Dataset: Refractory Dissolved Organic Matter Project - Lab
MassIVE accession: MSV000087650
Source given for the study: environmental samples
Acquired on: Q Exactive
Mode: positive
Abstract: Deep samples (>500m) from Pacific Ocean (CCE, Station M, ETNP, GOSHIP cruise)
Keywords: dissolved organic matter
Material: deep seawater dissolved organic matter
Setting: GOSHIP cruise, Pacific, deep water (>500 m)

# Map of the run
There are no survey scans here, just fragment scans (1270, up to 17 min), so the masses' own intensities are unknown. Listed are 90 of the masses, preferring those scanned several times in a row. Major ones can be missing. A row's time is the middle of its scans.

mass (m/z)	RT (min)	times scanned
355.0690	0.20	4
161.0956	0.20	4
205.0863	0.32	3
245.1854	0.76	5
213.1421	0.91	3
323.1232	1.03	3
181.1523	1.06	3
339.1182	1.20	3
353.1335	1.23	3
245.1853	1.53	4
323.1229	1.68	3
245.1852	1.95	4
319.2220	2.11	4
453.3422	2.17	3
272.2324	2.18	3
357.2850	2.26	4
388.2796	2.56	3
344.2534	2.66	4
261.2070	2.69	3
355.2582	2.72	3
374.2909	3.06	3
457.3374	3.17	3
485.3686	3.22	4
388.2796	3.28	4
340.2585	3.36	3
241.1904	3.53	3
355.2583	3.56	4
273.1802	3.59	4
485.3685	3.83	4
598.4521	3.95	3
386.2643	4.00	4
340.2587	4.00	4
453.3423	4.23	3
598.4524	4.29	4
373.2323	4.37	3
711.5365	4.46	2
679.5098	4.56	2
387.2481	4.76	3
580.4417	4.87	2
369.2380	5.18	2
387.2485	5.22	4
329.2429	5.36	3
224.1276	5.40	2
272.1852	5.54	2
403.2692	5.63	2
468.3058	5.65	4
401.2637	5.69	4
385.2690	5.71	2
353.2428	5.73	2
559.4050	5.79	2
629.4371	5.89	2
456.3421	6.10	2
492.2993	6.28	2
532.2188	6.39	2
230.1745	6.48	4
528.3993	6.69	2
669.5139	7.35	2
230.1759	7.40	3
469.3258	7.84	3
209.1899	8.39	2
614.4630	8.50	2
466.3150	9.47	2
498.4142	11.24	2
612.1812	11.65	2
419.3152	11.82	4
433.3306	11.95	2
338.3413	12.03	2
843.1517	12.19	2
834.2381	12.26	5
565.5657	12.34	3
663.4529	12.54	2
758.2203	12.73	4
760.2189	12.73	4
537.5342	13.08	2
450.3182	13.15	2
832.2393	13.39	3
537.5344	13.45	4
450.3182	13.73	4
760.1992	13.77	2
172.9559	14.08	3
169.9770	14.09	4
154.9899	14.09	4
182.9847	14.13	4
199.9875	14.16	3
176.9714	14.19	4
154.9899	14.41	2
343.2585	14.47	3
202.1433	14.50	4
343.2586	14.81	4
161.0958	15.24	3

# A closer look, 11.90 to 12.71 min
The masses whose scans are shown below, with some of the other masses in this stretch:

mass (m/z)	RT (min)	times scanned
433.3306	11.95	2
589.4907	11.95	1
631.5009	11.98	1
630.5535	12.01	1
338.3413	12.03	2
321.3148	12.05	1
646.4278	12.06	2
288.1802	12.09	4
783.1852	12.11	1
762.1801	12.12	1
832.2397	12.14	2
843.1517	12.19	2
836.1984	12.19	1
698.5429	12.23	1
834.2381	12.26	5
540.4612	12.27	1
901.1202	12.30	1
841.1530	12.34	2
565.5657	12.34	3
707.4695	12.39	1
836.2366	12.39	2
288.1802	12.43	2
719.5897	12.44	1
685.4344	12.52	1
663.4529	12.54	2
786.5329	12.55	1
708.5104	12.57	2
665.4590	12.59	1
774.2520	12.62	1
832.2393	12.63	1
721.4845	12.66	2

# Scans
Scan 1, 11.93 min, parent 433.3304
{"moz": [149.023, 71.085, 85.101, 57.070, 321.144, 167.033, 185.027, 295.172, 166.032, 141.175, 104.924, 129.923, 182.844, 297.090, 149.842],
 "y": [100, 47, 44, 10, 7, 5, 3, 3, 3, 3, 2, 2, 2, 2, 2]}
Ion C27H45O4+, likely [M+H]+ of C27H44O4; structure open. Class: Benzene and substituted derivatives.
Possible structures for C27H44O4 [M+H]+ (probability): CC(C)CCCCCCCOC(=O)c1ccccc1C(=O)OCCCCCCC(C)C (0.14) | 2-O-decyl 1-O-nonyl benzene-1,2-dicarboxylate, CCCCCCCCCCOC(=O)c1ccccc1C(=O)OCCCCCCCCC (0.09) | none of these (0.77)
Peak formulas, by exact mass: 167.033: C8H7O4+ | 149.023: C8H5O3+ | 85.101: C6H13+ | 71.085: C5H11+ | 57.070: C4H9+

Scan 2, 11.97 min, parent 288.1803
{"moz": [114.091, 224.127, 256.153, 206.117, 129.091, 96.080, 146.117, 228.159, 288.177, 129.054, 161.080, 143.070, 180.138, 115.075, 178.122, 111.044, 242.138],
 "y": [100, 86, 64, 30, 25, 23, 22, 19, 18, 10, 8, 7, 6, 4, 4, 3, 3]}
Ion C14H26NO5+, likely [M+H]+ of C14H25NO5; structure open. Class: Fatty Acyls.
Possible structures for C14H25NO5 [M+H]+ (probability): COC(=O)CCCCCNC(=O)CCCCCC(=O)O (in silico) (0.10) | COC(=O)CCCCCNC(=O)CCCCC(=O)OC (in silico) (0.05) | none of these (0.85)
Peak formulas, by exact mass: 288.177: precursor | 256.153: C13H22NO4+ (CH4O lost) | 228.159: C12H22NO3+ (C2H4O2 lost) | 224.127: C12H18NO3+ | 206.117: C12H16NO2+ | 180.138: C11H18NO+ (C3H8O4 lost) | 161.080: C7H13O4+ (C7H13NO lost) | 146.117: C7H16NO2+ (C7H10O3 lost) | 143.070: C7H11O3+ (C7H15NO2 lost) | 129.091: C7H13O2+ (C7H13NO3 lost) | 129.054: C6H9O3+ (C8H17NO2 lost) | 115.075: C6H11O2+ (C8H15NO3 lost) | 114.091: C6H12NO+ (C8H14O4 lost) | 96.080: C6H10N+ (C8H16O5 lost)

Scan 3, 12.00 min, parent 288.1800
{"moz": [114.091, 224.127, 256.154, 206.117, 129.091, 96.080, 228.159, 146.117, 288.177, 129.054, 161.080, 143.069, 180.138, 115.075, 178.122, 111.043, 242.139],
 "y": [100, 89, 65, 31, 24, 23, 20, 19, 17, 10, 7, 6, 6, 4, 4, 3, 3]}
Ion C14H26NO5+, likely [M+H]+ of C14H25NO5; structure open. Class: Fatty Acyls.
Possible structures for C14H25NO5 [M+H]+ (probability): COC(=O)CCCCCNC(=O)CCCCCC(=O)O (in silico) (0.10) | COC(=O)CCCCCNC(=O)CCCCC(=O)OC (in silico) (0.05) | none of these (0.85)
Peak formulas, by exact mass: 288.177: precursor | 256.154: C13H22NO4+ (CH4O lost) | 228.159: C12H22NO3+ (C2H4O2 lost) | 224.127: C12H18NO3+ | 206.117: C12H16NO2+ | 180.138: C11H18NO+ (C3H8O4 lost) | 161.080: C7H13O4+ (C7H13NO lost) | 146.117: C7H16NO2+ (C7H10O3 lost) | 143.069: C7H11O3+ (C7H15NO2 lost) | 129.091: C7H13O2+ (C7H13NO3 lost) | 129.054: C6H9O3+ (C8H17NO2 lost) | 115.075: C6H11O2+ (C8H15NO3 lost) | 114.091: C6H12NO+ (C8H14O4 lost) | 96.080: C6H10N+ (C8H16O5 lost)

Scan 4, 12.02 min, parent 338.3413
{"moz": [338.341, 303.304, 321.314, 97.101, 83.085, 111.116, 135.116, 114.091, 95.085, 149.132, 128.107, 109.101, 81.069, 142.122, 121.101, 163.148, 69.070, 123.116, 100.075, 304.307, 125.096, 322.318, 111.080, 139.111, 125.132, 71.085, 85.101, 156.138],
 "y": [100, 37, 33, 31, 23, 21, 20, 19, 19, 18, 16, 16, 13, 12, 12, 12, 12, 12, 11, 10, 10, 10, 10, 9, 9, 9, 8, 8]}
Ion C22H44NO+, likely [M+H]+ of C22H43NO; structure open. Class: Fatty Acyls.
Peak formulas, by exact mass: 338.341: precursor | 321.314: C22H41O+ (NH3 lost) | 303.304: C22H39+ (H2O + NH3 lost) | 163.148: C12H19+ | 156.138: C9H18NO+ (C13H26 lost) | 149.132: C11H17+ | 142.122: C8H16NO+ (C14H28 lost) | 139.111: C9H15O+ (C13H29N lost) | 135.116: C10H15+ | 128.107: C7H14NO+ | 125.132: C9H17+ | 125.096: C8H13O+ | 123.116: C9H15+ | 121.101: C9H13+ | 114.091: C6H12NO+ | 111.116: C8H15+ | 111.080: C7H11O+ | 109.101: C8H13+ | 100.075: C5H10NO+ | 97.101: C7H13+ | 95.085: C7H11+ | 85.101: C6H13+ | 83.085: C6H11+ | 81.069: C6H9+ | 71.085: C5H11+ | 69.070: C5H9+

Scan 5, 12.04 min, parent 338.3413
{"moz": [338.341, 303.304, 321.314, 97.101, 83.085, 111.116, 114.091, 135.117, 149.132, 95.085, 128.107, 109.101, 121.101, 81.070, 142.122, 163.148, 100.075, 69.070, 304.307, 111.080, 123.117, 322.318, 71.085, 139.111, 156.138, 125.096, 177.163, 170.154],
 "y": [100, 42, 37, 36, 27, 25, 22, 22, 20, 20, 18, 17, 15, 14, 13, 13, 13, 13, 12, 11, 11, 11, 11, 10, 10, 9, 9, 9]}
Ion C22H44NO+, likely [M+H]+ of C22H43NO; structure open. Class: Fatty Acyls.
Peak formulas, by exact mass: 338.341: precursor | 321.314: C22H41O+ (NH3 lost) | 303.304: C22H39+ (H2O + NH3 lost) | 177.163: C13H21+ | 170.154: C10H20NO+ (C12H24 lost) | 163.148: C12H19+ | 156.138: C9H18NO+ (C13H26 lost) | 149.132: C11H17+ | 142.122: C8H16NO+ (C14H28 lost) | 139.111: C9H15O+ (C13H29N lost) | 135.117: C10H15+ | 128.107: C7H14NO+ | 125.096: C8H13O+ | 123.117: C9H15+ | 121.101: C9H13+ | 114.091: C6H12NO+ | 111.116: C8H15+ | 111.080: C7H11O+ | 109.101: C8H13+ | 100.075: C5H10NO+ | 97.101: C7H13+ | 95.085: C7H11+ | 83.085: C6H11+ | 81.070: C6H9+ | 71.085: C5H11+ | 69.070: C5H9+

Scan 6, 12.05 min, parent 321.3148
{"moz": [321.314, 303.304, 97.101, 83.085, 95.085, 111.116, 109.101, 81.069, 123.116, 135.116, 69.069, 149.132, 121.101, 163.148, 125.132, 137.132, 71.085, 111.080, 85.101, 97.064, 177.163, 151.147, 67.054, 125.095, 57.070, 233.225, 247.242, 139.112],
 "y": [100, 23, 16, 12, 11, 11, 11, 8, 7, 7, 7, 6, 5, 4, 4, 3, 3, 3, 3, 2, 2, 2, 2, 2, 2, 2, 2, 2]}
Comes out with scan 4, and together they fit one molecule, C22H43NO, as [M+H]+ there and [M+H-NH3]+ here. That would make the ion C22H41O+.
Peak formulas, by exact mass: 321.314: precursor | 303.304: C22H39+ (H2O lost) | 247.242: C18H31+ (C4H10O lost) | 233.225: C17H29+ (C5H12O lost) | 177.163: C13H21+ (C9H20O lost) | 163.148: C12H19+ (C10H22O lost) | 151.147: C11H19+ (C11H22O lost) | 149.132: C11H17+ (C11H24O lost) | 139.112: C9H15O+ (C13H26 lost) | 137.132: C10H17+ (C12H24O lost) | 135.116: C10H15+ (C12H26O lost) | 125.132: C9H17+ (C13H24O lost) | 125.095: C8H13O+ (C14H28 lost) | 123.116: C9H15+ (C13H26O lost) | 121.101: C9H13+ | 111.116: C8H15+ | 111.080: C7H11O+ | 109.101: C8H13+ | 97.101: C7H13+ | 97.064: C6H9O+ | 95.085: C7H11+ | 85.101: C6H13+ | 83.085: C6H11+ | 81.069: C6H9+ | 71.085: C5H11+ | 69.069: C5H9+ | 67.054: C5H7+ | 57.070: C4H9+

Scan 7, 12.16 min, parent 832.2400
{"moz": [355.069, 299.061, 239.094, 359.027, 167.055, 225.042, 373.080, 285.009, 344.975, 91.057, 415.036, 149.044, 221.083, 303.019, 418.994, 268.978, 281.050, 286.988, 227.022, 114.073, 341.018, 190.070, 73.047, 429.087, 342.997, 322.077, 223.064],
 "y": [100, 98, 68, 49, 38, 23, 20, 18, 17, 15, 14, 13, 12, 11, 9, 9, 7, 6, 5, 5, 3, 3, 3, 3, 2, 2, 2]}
Reads as siloxane background ion.

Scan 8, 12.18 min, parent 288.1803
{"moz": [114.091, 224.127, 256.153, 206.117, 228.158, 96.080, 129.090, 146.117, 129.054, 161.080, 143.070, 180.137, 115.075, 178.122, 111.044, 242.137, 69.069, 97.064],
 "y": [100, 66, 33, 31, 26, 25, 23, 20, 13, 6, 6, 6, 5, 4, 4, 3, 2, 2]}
Composition C14H26NO5+; not identified further. Class: Fatty Acyls.
Peak formulas, by exact mass: 256.153: C13H22NO4+ (CH4O lost) | 228.158: C12H22NO3+ (C2H4O2 lost) | 224.127: C12H18NO3+ | 206.117: C12H16NO2+ | 180.137: C11H18NO+ (C3H8O4 lost) | 178.122: C11H16NO+ | 161.080: C7H13O4+ (C7H13NO lost) | 146.117: C7H16NO2+ (C7H10O3 lost) | 143.070: C7H11O3+ (C7H15NO2 lost) | 129.090: C7H13O2+ (C7H13NO3 lost) | 129.054: C6H9O3+ (C8H17NO2 lost) | 115.075: C6H11O2+ (C8H15NO3 lost) | 114.091: C6H12NO+ (C8H14O4 lost) | 111.044: C6H7O2+ (C8H19NO3 lost) | 96.080: C6H10N+ (C8H16O5 lost)

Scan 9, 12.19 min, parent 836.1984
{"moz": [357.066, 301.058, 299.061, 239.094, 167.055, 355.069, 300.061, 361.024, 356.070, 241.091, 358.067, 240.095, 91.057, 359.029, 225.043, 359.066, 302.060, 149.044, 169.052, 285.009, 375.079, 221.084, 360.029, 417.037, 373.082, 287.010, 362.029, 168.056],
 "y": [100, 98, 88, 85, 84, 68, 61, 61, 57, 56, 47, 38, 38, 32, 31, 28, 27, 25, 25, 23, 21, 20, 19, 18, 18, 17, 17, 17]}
Reads as siloxane background ion.

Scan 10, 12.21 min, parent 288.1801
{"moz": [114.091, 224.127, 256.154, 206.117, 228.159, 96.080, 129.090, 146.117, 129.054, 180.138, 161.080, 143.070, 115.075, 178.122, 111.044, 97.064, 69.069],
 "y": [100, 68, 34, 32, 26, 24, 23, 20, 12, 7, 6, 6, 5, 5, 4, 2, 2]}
Composition C14H26NO5+; not identified further. Class: Fatty Acyls.
Peak formulas, by exact mass: 256.154: C13H22NO4+ (CH4O lost) | 228.159: C12H22NO3+ (C2H4O2 lost) | 224.127: C12H18NO3+ | 206.117: C12H16NO2+ | 180.138: C11H18NO+ (C3H8O4 lost) | 178.122: C11H16NO+ | 161.080: C7H13O4+ (C7H13NO lost) | 146.117: C7H16NO2+ (C7H10O3 lost) | 143.070: C7H11O3+ (C7H15NO2 lost) | 129.090: C7H13O2+ (C7H13NO3 lost) | 129.054: C6H9O3+ (C8H17NO2 lost) | 115.075: C6H11O2+ (C8H15NO3 lost) | 114.091: C6H12NO+ (C8H14O4 lost) | 96.080: C6H10N+ (C8H16O5 lost)

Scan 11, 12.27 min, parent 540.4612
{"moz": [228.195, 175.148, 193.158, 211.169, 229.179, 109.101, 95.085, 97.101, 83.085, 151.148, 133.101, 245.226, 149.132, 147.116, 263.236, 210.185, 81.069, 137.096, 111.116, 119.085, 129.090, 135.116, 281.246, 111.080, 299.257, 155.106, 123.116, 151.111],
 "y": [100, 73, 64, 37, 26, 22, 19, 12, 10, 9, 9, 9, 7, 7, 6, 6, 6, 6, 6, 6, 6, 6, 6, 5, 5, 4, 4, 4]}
Best ion formula, uncertain: C32H62NO5+.
Peak formulas, by exact mass: 299.257: C18H35O3+ | 281.246: C18H33O2+ | 263.236: C18H31O+ | 245.226: C18H29+ | 229.179: C13H25O3+ | 228.195: C13H26NO2+ | 211.169: C13H23O2+ | 210.185: C13H24NO+ | 193.158: C13H21O+ | 175.148: C13H19+ | 155.106: C9H15O2+ | 151.148: C11H19+ | 149.132: C11H17+ | 147.116: C11H15+ | 137.096: C9H13O+ | 135.116: C10H15+ | 133.101: C10H13+ | 129.090: C7H13O2+ | 123.116: C9H15+ | 119.085: C9H11+ | 111.116: C8H15+ | 111.080: C7H11O+ | 109.101: C8H13+ | 97.101: C7H13+ | 95.085: C7H11+ | 83.085: C6H11+ | 81.069: C6H9+

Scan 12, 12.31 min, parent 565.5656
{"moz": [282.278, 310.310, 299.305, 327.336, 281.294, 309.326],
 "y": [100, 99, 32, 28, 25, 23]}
Likely N-[2-(hexadecanoylamino)ethyl]octadecanamide, CCCCCCCCCCCCCCCCCC(=O)NCCNC(=O)CCCCCCCCCCCCCCC or a close isomer (C36H72N2O2, [M+H]+). Class: Fatty Acyls.
Peak formulas, by exact mass: 327.336: C20H43N2O+ | 310.310: C20H40NO+ | 309.326: C20H41N2+ | 299.305: C18H39N2O+ | 282.278: C18H36NO+ | 281.294: C18H37N2+

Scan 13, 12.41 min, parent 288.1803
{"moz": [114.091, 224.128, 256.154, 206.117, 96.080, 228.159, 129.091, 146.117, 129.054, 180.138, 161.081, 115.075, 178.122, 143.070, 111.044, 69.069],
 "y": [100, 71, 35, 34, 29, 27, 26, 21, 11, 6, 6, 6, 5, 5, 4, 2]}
Composition C14H26NO5+; not identified further. Class: Fatty Acyls.
Peak formulas, by exact mass: 256.154: C13H22NO4+ (CH4O lost) | 228.159: C12H22NO3+ (C2H4O2 lost) | 224.128: C12H18NO3+ | 206.117: C12H16NO2+ | 180.138: C11H18NO+ (C3H8O4 lost) | 178.122: C11H16NO+ | 161.081: C7H13O4+ (C7H13NO lost) | 146.117: C7H16NO2+ (C7H10O3 lost) | 143.070: C7H11O3+ (C7H15NO2 lost) | 129.091: C7H13O2+ (C7H13NO3 lost) | 129.054: C6H9O3+ (C8H17NO2 lost) | 115.075: C6H11O2+ (C8H15NO3 lost) | 114.091: C6H12NO+ (C8H14O4 lost) | 96.080: C6H10N+ (C8H16O5 lost)

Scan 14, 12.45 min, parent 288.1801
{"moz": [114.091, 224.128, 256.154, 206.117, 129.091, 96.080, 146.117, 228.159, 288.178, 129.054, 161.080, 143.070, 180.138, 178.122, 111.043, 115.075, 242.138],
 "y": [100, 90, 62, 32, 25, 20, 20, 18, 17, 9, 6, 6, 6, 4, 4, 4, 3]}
Ion C14H26NO5+, likely [M+H]+ of C14H25NO5; structure open. Class: Fatty Acyls.
Possible structures for C14H25NO5 [M+H]+ (probability): COC(=O)CCCCCNC(=O)CCCCCC(=O)O (in silico) (0.10) | COC(=O)CCCCCNC(=O)CCCCC(=O)OC (in silico) (0.05) | none of these (0.85)
Peak formulas, by exact mass: 288.178: precursor | 256.154: C13H22NO4+ (CH4O lost) | 228.159: C12H22NO3+ (C2H4O2 lost) | 224.128: C12H18NO3+ | 206.117: C12H16NO2+ | 180.138: C11H18NO+ (C3H8O4 lost) | 178.122: C11H16NO+ | 161.080: C7H13O4+ (C7H13NO lost) | 146.117: C7H16NO2+ (C7H10O3 lost) | 143.070: C7H11O3+ (C7H15NO2 lost) | 129.091: C7H13O2+ (C7H13NO3 lost) | 129.054: C6H9O3+ (C8H17NO2 lost) | 114.091: C6H12NO+ (C8H14O4 lost) | 96.080: C6H10N+ (C8H16O5 lost)

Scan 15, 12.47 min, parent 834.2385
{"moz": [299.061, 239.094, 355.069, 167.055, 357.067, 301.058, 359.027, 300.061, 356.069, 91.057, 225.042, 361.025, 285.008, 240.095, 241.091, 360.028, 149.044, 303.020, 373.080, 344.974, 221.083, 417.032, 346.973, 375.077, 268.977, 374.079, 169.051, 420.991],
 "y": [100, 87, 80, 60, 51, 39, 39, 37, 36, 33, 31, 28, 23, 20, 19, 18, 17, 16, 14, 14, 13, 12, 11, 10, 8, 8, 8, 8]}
By mass alone: 149.044 C5H9O5+.

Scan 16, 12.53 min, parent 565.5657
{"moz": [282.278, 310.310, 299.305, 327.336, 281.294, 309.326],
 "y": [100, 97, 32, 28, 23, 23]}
Likely N-[2-(hexadecanoylamino)ethyl]octadecanamide, CCCCCCCCCCCCCCCCCC(=O)NCCNC(=O)CCCCCCCCCCCCCCC or a close isomer (C36H72N2O2, [M+H]+). Class: Fatty Acyls.
Peak formulas, by exact mass: 327.336: C20H43N2O+ | 310.310: C20H40NO+ | 309.326: C20H41N2+ | 299.305: C18H39N2O+ | 282.278: C18H36NO+ | 281.294: C18H37N2+

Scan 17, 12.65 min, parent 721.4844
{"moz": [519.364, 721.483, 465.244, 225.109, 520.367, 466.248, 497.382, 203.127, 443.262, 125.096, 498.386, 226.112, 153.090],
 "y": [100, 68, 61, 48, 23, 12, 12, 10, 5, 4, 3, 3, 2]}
Ion C39H70NaO10+, likely [M+Na]+ of C39H70O10; structure open. Class: Glycerolipids.
Possible structures for C39H70O10 [M+Na]+ (probability): CCCCCCCCCCCCCCCC(=O)OCC(COC(=O)CCCCCCCC(=O)OC)OC(=O)CCCCCCCC(=O)OC (in silico) (0.16) | CCCCCCCCCCCCCCCC(=O)OC(COC(=O)CCCCCCCC(=O)OC)COC(=O)CCCCCCCC(=O)OC (in silico) (0.05) | none of these (0.79)
Peak formulas, by exact mass: 721.483: precursor | 519.364: C29H52NaO6+ | 497.382: C29H53O6+ | 465.244: C23H38NaO8+ | 443.262: C23H39O8+ | 225.109: C10H18NaO4+ | 203.127: C10H19O4+ | 125.096: C8H13O+

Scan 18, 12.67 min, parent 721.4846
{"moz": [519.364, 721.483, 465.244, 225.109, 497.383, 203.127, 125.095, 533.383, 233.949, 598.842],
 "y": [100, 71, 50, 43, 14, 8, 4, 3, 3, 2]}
Ion C39H70NaO10+, likely [M+Na]+ of C39H70O10; structure open. Class: Glycerolipids.
Possible structures for C39H70O10 [M+Na]+ (probability): CCCCCCCCCCCCCCCC(=O)OCC(COC(=O)CCCCCCCC(=O)OC)OC(=O)CCCCCCCC(=O)OC (in silico) (0.16) | CCCCCCCCCCCCCCCC(=O)OC(COC(=O)CCCCCCCC(=O)OC)COC(=O)CCCCCCCC(=O)OC (in silico) (0.05) | none of these (0.79)
Peak formulas, by exact mass: 721.483: precursor | 497.383: C29H53O6+ | 465.244: C23H38NaO8+ | 225.109: C10H18NaO4+ | 203.127: C10H19O4+ | 125.095: C8H13O+

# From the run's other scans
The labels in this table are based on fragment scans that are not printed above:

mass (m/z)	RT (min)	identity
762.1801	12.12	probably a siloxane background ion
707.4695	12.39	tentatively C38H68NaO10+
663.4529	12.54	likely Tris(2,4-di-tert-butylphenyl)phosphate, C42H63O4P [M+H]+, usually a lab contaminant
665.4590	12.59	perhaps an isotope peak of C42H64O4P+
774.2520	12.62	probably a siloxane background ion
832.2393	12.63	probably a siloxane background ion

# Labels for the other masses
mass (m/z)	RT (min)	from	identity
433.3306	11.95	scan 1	probably C27H44O4 [M+H]+
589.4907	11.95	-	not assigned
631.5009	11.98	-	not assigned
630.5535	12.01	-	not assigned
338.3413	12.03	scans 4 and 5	probably C22H43NO [M+H]+
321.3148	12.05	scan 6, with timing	probably [M+H-NH3]+ of the molecule that gives 338.3413 (C22H43NO)
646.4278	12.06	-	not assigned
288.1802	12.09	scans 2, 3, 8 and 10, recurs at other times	probably C14H25NO5 [M+H]+ (perhaps background, or a peak's tail)
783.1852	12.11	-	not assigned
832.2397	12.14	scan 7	probably a siloxane background ion
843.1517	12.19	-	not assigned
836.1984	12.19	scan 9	probably a siloxane background ion
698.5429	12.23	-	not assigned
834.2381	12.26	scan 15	not assigned
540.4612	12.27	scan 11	tentatively C32H62NO5+
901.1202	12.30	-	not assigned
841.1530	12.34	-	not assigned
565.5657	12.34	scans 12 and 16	likely N-[2-(hexadecanoylamino)ethyl]octadecanamide or an isomer, C36H72N2O2 [M+H]+, usually a lab contaminant
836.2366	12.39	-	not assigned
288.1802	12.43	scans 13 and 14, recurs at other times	probably C14H25NO5 [M+H]+ (perhaps background, or a peak's tail)
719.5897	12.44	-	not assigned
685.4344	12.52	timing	probably [M+Na]+ of the molecule that gives 663.4529 (likely Tris(2,4-di-tert-butylphenyl)phosphate), usually a lab contaminant
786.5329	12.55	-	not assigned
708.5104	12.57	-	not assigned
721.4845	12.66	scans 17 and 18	probably C39H70O10 [M+Na]+

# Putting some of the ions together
- At 12.03 min, 2 masses probably come from one molecule, C22H43NO: 338.3413 [M+H]+ and 321.3148 [M+H-NH3]+.
- At 12.54 min, 2 masses probably come from one molecule, likely Tris(2,4-di-tert-butylphenyl)phosphate (C42H63O4P), usually a lab contaminant: 663.4529 [M+H]+ and 685.4344 [M+Na]+.